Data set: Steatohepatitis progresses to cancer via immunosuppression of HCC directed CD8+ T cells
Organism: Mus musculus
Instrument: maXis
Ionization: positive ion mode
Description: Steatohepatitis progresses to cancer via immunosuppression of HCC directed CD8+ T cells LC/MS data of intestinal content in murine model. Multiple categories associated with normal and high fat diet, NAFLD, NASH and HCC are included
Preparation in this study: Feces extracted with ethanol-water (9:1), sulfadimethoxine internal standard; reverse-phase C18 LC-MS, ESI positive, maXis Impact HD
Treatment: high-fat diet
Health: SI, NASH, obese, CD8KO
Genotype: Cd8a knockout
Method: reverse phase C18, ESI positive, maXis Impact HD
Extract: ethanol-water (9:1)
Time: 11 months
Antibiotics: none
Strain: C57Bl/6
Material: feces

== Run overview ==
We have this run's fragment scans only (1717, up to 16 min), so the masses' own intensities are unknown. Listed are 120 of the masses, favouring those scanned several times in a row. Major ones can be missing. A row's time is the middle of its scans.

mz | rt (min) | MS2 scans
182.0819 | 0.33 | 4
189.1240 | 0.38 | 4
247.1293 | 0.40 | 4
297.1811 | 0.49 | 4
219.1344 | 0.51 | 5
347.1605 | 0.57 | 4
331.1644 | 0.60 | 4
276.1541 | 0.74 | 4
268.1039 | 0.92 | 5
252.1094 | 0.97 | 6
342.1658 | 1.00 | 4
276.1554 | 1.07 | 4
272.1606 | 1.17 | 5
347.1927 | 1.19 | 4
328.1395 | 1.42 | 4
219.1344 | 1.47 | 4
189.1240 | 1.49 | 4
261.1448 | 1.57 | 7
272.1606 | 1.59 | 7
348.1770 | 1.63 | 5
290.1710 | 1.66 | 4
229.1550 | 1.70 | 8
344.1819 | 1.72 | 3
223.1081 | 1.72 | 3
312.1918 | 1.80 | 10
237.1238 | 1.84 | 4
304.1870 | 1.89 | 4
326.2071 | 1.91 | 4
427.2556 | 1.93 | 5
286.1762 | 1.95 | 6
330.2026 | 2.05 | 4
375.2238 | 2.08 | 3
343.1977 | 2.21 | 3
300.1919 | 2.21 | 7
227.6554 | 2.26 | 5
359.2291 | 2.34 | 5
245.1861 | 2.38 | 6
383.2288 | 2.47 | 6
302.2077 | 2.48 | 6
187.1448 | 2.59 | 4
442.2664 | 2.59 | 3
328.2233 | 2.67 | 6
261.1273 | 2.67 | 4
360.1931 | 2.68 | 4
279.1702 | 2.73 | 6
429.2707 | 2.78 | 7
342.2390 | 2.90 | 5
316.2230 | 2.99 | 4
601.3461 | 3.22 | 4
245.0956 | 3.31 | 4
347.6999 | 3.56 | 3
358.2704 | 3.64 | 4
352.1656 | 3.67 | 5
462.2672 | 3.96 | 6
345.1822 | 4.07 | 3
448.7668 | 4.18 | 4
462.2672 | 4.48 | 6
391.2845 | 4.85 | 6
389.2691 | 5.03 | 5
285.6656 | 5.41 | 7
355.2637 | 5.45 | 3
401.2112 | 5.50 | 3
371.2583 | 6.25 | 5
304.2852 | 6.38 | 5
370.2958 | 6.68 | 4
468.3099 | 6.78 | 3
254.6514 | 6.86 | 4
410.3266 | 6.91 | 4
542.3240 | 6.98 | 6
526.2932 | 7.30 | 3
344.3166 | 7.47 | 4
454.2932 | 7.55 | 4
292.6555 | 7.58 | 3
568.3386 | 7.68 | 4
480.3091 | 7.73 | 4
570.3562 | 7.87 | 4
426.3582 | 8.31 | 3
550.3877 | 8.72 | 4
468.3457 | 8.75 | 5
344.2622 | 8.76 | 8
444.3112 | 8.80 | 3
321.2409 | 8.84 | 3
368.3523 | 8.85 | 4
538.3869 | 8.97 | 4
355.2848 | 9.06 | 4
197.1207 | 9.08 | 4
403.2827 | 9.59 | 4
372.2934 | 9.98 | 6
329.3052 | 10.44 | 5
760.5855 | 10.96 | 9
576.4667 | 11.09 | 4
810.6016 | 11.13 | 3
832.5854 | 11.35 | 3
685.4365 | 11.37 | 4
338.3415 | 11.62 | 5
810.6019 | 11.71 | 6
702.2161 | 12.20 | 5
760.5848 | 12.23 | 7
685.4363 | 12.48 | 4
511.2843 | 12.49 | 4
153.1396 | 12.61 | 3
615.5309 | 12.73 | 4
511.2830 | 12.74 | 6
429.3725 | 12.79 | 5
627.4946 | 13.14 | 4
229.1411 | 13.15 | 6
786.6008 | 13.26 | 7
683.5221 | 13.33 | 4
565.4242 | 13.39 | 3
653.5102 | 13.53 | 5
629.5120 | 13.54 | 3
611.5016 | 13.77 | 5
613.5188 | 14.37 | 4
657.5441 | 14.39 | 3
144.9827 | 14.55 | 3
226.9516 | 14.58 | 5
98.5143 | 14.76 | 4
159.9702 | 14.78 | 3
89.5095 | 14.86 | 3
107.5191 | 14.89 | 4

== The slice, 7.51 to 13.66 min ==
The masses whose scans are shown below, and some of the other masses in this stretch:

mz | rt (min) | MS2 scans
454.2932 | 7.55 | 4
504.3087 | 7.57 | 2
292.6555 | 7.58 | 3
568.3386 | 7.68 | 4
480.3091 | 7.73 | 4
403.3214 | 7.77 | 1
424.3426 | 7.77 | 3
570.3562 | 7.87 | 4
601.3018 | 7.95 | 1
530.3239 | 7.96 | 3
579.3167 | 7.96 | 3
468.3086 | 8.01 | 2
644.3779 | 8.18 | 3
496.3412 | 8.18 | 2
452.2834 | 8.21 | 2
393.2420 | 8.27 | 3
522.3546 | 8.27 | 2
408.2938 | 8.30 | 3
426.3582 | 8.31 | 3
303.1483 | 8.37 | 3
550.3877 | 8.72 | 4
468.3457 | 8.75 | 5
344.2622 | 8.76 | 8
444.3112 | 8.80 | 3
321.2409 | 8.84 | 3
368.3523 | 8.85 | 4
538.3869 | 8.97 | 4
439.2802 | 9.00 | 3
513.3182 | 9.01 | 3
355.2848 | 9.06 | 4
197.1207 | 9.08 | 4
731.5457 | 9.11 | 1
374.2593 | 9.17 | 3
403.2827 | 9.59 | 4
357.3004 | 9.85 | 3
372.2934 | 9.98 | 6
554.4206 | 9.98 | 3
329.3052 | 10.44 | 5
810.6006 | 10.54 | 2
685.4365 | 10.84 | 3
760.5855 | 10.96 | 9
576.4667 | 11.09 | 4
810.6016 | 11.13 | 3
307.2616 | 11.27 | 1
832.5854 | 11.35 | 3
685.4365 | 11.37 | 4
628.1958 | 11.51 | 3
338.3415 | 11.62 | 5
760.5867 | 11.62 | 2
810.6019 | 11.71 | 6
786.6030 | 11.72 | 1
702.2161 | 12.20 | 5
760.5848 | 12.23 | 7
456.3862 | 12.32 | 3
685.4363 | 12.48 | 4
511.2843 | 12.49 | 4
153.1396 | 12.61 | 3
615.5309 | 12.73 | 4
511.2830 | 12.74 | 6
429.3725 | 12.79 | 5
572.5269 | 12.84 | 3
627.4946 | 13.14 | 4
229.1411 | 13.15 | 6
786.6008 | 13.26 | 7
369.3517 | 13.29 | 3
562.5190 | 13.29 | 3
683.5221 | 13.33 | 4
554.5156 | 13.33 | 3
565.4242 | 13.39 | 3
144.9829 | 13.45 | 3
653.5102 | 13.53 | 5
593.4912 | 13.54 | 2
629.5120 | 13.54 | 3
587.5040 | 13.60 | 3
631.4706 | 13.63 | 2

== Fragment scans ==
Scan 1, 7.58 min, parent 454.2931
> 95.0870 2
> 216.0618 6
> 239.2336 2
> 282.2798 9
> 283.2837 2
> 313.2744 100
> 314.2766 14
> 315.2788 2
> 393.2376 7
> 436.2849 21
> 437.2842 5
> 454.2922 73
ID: Level 3: LPE 16:0 | C21H44NO7P | [M+H]+. Branching and the place of the chain on the backbone are not determined.
Peaks:
  454.2922 precursor
  436.2849 C21H43NO6P+ loss of H2O
  313.2744 C19H37O3+
  282.2798 C18H36NO+

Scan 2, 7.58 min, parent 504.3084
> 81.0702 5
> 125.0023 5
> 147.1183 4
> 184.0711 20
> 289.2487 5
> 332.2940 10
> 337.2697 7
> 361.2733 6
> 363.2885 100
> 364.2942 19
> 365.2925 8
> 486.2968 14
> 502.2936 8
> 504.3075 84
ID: Level 4: C25H47NO7P+.
Peaks:
  504.3075 precursor
  81.0702 C6H9+

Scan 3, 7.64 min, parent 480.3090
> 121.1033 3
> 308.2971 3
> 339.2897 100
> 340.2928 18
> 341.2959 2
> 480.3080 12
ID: Lipid: LPE 18:1 (C23H46NO7P, [M+H]+). Double-bond position and branching are not determined.
Peaks:
  480.3080 precursor
  339.2897 C21H39O3+

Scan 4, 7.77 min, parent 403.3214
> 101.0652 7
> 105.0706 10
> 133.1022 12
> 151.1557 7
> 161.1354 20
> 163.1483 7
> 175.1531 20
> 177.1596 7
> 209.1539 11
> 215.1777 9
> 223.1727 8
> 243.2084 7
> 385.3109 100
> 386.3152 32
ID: Composition C26H43O3+; not identified further.
Peaks:
  385.3109 C26H41O2+ loss of H2O
  209.1539 C13H21O2+
  163.1483 C12H19+
  133.1022 C10H13+
  105.0706 C8H9+

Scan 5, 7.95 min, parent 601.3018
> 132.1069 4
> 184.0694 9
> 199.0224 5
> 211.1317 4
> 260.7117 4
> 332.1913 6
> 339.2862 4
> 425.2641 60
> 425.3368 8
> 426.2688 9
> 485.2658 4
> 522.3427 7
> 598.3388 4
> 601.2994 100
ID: Best ion formula, uncertain: C31H46NaO10+. Another ion of the same compound would help confirm this.

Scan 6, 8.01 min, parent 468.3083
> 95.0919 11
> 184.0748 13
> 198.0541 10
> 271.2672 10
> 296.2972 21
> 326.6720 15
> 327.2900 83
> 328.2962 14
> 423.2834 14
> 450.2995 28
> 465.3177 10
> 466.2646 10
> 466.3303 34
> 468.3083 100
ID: Composition C22H47NO7P+; not identified further. Class: Glycerophospholipids.
Peaks:
  468.3083 precursor
  450.2995 C22H45NO6P+ loss of H2O
  327.2900 C20H39O3+
  296.2972 C19H38NO+
  198.0541 C5H13NO5P+
  184.0748 C5H15NO4P+

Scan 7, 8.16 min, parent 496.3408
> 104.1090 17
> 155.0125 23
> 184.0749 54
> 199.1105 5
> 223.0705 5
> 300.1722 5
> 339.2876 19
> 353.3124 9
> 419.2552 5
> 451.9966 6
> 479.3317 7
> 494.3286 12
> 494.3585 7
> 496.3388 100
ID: Fragments are those of a lysophosphatidylcholine. Mass fits LPC 16:0, C24H50NO7P, as [M+H]+. Branching and the place of the chain on the backbone are not determined.
Peaks:
  496.3388 precursor
  199.1105 C7H20O4P+
  184.0749 C5H15NO4P+

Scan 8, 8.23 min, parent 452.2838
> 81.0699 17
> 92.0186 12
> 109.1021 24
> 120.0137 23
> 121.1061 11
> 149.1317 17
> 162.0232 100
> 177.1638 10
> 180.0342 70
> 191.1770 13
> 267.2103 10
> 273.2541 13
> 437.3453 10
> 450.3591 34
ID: Best ion formula, uncertain: C25H42NO4S+.
Peaks:
  180.0342 C5H10NO4S+
  177.1638 C13H21+
  162.0232 C5H8NO3S+
  109.1021 C8H13+
  81.0699 C6H9+
Possible structures for C25H41NO4S [M+H]+ (probability):
  CC(=O)NC(CS(=O)CC=C(C)CCC=C(C)CCC=C(C)CCC=C(C)C)C(=O)O, p=32%
  CC(=O)CCC(=O)NC(C(=O)O)C(C)(C)SCC=C(C)CCC=C(C)CCC=C(C)C, p=3%
  CCC(CC(C)=O)C(=O)NC(CSCC=C(C)CCC=C(C)CCC=C(C)C)C(=O)O, p=3%
  other, p=62%

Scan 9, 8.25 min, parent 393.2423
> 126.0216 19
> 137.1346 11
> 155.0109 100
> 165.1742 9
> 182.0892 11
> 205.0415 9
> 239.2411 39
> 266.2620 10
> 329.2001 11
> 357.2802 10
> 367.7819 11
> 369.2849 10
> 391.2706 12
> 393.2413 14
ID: Best ion formula, uncertain: C19H38O6P+. This scan alone may not settle the call.

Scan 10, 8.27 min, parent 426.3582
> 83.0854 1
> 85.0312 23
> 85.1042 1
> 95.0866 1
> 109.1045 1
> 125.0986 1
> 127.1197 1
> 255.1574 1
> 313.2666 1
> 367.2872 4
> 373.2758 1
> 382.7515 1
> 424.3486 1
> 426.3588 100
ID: Composition C25H48NO4+; not identified further. This scan alone may not settle the call.

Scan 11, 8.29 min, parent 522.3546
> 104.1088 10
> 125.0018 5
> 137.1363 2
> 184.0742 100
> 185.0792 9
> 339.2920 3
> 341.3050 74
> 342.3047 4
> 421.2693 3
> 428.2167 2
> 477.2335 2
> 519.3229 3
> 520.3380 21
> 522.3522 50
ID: Level 3: LPC 18:1 | C26H52NO7P | [M+H]+. The chain is known only by its carbons and double bonds.
Peaks:
  522.3522 precursor
  341.3050 C21H41O3+
  184.0742 C5H15NO4P+

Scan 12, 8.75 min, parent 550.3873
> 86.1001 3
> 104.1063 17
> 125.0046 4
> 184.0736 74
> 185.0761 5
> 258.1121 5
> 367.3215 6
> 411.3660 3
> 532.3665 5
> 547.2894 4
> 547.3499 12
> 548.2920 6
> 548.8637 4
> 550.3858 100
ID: LPC 20:1, C28H56NO7P, [M+H]+; lysophosphatidylcholine by its class-specific fragments. The chain is known only by its carbons and double bonds.
Peaks:
  550.3858 precursor
  367.3215 C23H43O3+
  258.1121 C8H21NO6P+
  184.0736 C5H15NO4P+

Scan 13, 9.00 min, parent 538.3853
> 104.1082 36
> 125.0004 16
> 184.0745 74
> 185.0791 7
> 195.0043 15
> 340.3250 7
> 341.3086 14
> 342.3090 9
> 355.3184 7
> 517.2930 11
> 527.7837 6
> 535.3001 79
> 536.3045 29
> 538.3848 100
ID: Fragments are those of a lysophosphatidylcholine. Mass fits LPC 19:0, C27H56NO7P, as [M+H]+. The spectrum gives chain length, not branching or attachment site.
Peaks:
  538.3848 precursor
  341.3086 C24H39N+•
  184.0745 C5H15NO4P+
  125.0004 C2H6O4P+
  104.1082 C5H14NO+

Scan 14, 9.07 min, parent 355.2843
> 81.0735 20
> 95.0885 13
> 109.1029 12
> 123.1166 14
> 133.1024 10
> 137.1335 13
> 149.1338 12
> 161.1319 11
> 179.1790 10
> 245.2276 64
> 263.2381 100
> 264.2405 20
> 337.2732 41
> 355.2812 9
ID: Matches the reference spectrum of MG 18:2: C21H38O4, ion [M+H]+. Double-bond position and branching are not determined. Belongs to monoacylglycerol.
Peaks:
  263.2381 C18H31O+ loss of C3H8O3
  245.2276 C18H29+
  149.1338 C11H17+
  137.1335 C10H17+
  133.1024 C10H13+
  123.1166 C9H15+

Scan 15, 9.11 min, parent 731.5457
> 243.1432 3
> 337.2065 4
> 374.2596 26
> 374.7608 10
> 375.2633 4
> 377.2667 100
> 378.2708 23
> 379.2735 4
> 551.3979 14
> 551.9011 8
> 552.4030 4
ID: Appears at about the same time as scan 14, and together they fit one molecule, C21H38O4, as [M+H]+ there and [2M+Na]+ here. The ion is then C42H76NaO8+.
Peaks:
  551.3979 C32H55O7+
  377.2667 C21H38NaO4+

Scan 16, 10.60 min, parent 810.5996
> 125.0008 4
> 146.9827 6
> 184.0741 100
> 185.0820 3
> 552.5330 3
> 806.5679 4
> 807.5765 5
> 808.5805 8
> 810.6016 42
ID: C46H85NO8P+; most likely C46H84NO8P as [M+H]+. No structure assigned. Class: Glycerophospholipids.
Peaks:
  810.6016 precursor
  184.0741 C5H15NO4P+
  125.0008 C2H6O4P+

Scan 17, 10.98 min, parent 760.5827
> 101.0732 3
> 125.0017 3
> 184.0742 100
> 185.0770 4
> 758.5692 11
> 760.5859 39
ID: [M+H]+ of PC 34:1, C42H82NO8P (rule-based lipid annotation).
Peaks:
  760.5859 precursor
  184.0742 C5H15NO4P+

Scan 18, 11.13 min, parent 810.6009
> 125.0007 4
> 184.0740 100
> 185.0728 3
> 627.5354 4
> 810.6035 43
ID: Lipid: PC 38:4 (C46H84NO8P, [M+H]+).
Peaks:
  810.6035 precursor
  184.0740 C5H15NO4P+
  125.0007 C2H6O4P+

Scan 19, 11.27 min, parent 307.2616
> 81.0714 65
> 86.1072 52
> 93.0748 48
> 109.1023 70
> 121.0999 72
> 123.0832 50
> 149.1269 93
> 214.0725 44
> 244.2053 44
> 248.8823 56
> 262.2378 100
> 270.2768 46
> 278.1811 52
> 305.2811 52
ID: Best ion formula, uncertain: C18H36NaO2+. Another ion of the same compound would help confirm this. Much of the strong signal is not assigned to this ion.

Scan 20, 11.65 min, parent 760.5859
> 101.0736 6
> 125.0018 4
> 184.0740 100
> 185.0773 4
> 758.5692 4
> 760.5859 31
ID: [M+H]+ of PC 34:1, C42H82NO8P (rule-based lipid annotation). Sum composition; the individual chains are not resolved.
Peaks:
  760.5859 precursor
  184.0740 C5H15NO4P+

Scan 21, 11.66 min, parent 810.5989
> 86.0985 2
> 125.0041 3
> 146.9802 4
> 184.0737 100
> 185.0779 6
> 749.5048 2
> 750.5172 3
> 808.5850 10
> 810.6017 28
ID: C46H85NO8P+; most likely C46H84NO8P as [M+H]+. No structure assigned. Class: Glycerophospholipids.
Peaks:
  810.6017 precursor
  184.0737 C5H15NO4P+

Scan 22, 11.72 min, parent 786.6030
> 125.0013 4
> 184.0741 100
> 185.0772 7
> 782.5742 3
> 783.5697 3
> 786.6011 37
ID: Lipid: PC 36:2 (C44H84NO8P, [M+H]+).
Peaks:
  786.6011 precursor
  184.0741 C5H15NO4P+
  125.0013 C2H6O4P+

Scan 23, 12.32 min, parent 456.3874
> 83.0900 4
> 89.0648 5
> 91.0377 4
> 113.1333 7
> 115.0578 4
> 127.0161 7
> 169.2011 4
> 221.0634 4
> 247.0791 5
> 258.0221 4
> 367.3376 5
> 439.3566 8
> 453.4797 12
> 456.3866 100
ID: Low-mass fragments fit 113.1333 C8H17+.

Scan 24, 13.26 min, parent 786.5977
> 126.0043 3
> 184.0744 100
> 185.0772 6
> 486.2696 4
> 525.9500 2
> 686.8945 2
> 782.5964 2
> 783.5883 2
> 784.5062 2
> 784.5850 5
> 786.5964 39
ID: Level 3: PC 36:2 | C44H84NO8P | [M+H]+.
Peaks:
  786.5964 precursor
  184.0744 C5H15NO4P+

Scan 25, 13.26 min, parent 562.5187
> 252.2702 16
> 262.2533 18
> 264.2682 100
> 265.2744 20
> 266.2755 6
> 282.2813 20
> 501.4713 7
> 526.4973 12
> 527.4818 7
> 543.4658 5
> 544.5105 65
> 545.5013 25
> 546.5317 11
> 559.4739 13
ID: Fragments are those of a ceramide. Mass fits Cer 18:1;O2/18:2, C36H67NO3, as [M+H]+.
Peaks:
  544.5105 C36H66NO2+ loss of H2O
  501.4713 C34H61O2+ loss of C2H7NO
  282.2813 C18H36NO+
  262.2533 C18H32N+
  252.2702 C17H34N+

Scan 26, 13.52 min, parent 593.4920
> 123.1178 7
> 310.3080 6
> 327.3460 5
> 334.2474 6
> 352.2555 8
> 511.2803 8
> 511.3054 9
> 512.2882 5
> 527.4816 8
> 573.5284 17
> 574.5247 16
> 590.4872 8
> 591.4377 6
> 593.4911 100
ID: Best ion formula, uncertain: C38H66NaO3+. Another ion of the same compound would help confirm this.

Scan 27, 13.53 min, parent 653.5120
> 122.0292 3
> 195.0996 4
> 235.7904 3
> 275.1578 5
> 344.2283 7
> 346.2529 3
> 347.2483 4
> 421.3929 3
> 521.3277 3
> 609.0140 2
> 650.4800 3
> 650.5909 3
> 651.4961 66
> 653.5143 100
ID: Best ion formula, uncertain: C40H70NaO5+. Another ion of the same compound would help confirm this.

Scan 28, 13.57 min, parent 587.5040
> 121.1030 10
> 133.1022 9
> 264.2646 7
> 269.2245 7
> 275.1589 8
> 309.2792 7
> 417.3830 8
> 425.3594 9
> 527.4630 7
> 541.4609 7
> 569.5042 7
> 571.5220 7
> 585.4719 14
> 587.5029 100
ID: Best ion formula, uncertain: C38H67O4+. This scan alone may not settle the call.

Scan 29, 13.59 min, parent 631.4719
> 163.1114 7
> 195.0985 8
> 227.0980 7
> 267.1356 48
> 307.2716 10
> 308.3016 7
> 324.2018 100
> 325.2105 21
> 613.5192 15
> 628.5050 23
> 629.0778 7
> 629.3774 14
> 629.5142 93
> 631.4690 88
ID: Best ion formula, uncertain: C40H64NaO4+. Another ion of the same compound would help confirm this.

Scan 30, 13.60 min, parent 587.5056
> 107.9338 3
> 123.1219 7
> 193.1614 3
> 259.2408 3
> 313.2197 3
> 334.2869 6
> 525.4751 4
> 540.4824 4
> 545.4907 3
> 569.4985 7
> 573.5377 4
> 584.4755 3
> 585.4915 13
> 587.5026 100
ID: Precursor loses H2O to 569.4985.

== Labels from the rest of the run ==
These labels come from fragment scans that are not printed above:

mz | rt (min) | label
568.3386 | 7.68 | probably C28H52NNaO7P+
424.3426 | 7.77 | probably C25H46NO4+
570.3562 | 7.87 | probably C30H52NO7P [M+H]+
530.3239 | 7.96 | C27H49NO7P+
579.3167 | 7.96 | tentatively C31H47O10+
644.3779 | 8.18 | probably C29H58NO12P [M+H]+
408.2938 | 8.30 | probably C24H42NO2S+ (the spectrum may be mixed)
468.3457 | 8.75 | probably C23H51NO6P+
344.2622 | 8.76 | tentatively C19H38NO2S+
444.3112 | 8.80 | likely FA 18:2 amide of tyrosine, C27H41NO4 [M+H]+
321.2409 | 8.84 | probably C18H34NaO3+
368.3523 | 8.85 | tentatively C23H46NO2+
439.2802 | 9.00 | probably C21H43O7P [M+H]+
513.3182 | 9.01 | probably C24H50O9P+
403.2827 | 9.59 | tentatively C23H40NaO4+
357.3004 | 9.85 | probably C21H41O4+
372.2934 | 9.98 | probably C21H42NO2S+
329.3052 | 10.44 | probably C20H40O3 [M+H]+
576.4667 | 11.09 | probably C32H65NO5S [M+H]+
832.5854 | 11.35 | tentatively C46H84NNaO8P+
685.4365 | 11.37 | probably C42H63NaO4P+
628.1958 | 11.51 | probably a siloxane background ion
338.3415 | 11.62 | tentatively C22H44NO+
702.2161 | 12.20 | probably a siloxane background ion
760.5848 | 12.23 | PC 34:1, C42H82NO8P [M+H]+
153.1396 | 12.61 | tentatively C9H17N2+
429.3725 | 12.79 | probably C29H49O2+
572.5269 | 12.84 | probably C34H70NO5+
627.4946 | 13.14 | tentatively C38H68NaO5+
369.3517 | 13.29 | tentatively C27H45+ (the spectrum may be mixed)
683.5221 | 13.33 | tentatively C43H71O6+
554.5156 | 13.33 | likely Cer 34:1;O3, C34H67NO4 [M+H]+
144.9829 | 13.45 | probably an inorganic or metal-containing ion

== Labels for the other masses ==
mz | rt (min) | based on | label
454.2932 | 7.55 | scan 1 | LPE 16:0, C21H44NO7P [M+H]+
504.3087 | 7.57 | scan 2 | C25H47NO7P+
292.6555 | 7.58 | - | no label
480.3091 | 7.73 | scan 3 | LPE 18:1, C23H46NO7P [M+H]+
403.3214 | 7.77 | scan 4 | C26H43O3+
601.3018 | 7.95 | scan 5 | tentatively C31H46NaO10+
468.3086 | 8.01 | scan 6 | C22H47NO7P+
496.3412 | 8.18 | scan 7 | LPC 16:0, C24H50NO7P [M+H]+
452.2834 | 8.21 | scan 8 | tentatively C25H42NO4S+
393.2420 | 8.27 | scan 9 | tentatively C19H38O6P+
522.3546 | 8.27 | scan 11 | LPC 18:1, C26H52NO7P [M+H]+
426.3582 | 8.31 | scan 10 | probably C25H48NO4+
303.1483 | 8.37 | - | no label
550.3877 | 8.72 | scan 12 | LPC 20:1, C28H56NO7P [M+H]+
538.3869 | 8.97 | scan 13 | LPC 19:0, C27H56NO7P [M+H]+
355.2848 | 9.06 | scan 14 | putatively MG 18:2, C21H38O4 [M+H]+
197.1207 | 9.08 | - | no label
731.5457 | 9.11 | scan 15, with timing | probably [2M+Na]+ of the molecule that gives 355.2848 (putatively MG 18:2)
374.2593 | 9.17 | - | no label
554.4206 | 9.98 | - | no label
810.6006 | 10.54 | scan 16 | probably C46H84NO8P [M+H]+
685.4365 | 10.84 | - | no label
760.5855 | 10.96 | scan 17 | PC 34:1, C42H82NO8P [M+H]+
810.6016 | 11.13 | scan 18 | PC 38:4, C46H84NO8P [M+H]+
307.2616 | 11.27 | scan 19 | tentatively C18H36NaO2+ (the spectrum may be mixed)
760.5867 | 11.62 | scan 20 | PC 34:1, C42H82NO8P [M+H]+
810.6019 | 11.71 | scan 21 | probably C46H84NO8P [M+H]+
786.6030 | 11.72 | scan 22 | PC 36:2, C44H84NO8P [M+H]+
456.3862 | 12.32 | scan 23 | no label
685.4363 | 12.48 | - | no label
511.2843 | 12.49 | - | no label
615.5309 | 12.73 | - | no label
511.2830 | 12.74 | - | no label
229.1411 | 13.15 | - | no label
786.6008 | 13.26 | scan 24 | PC 36:2, C44H84NO8P [M+H]+
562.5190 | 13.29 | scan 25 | Cer 18:1;O2/18:2, C36H67NO3 [M+H]+
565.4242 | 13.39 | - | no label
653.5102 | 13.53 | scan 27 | tentatively C40H70NaO5+
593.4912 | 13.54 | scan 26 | tentatively C38H66NaO3+
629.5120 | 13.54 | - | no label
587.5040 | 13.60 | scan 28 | tentatively C38H67O4+
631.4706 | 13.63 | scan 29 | tentatively C40H64NaO4+

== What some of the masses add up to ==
- At 9.06 min, 2 masses probably come from one molecule, putatively MG 18:2 (C21H38O4): 355.2848 [M+H]+ and 731.5457 [2M+Na]+.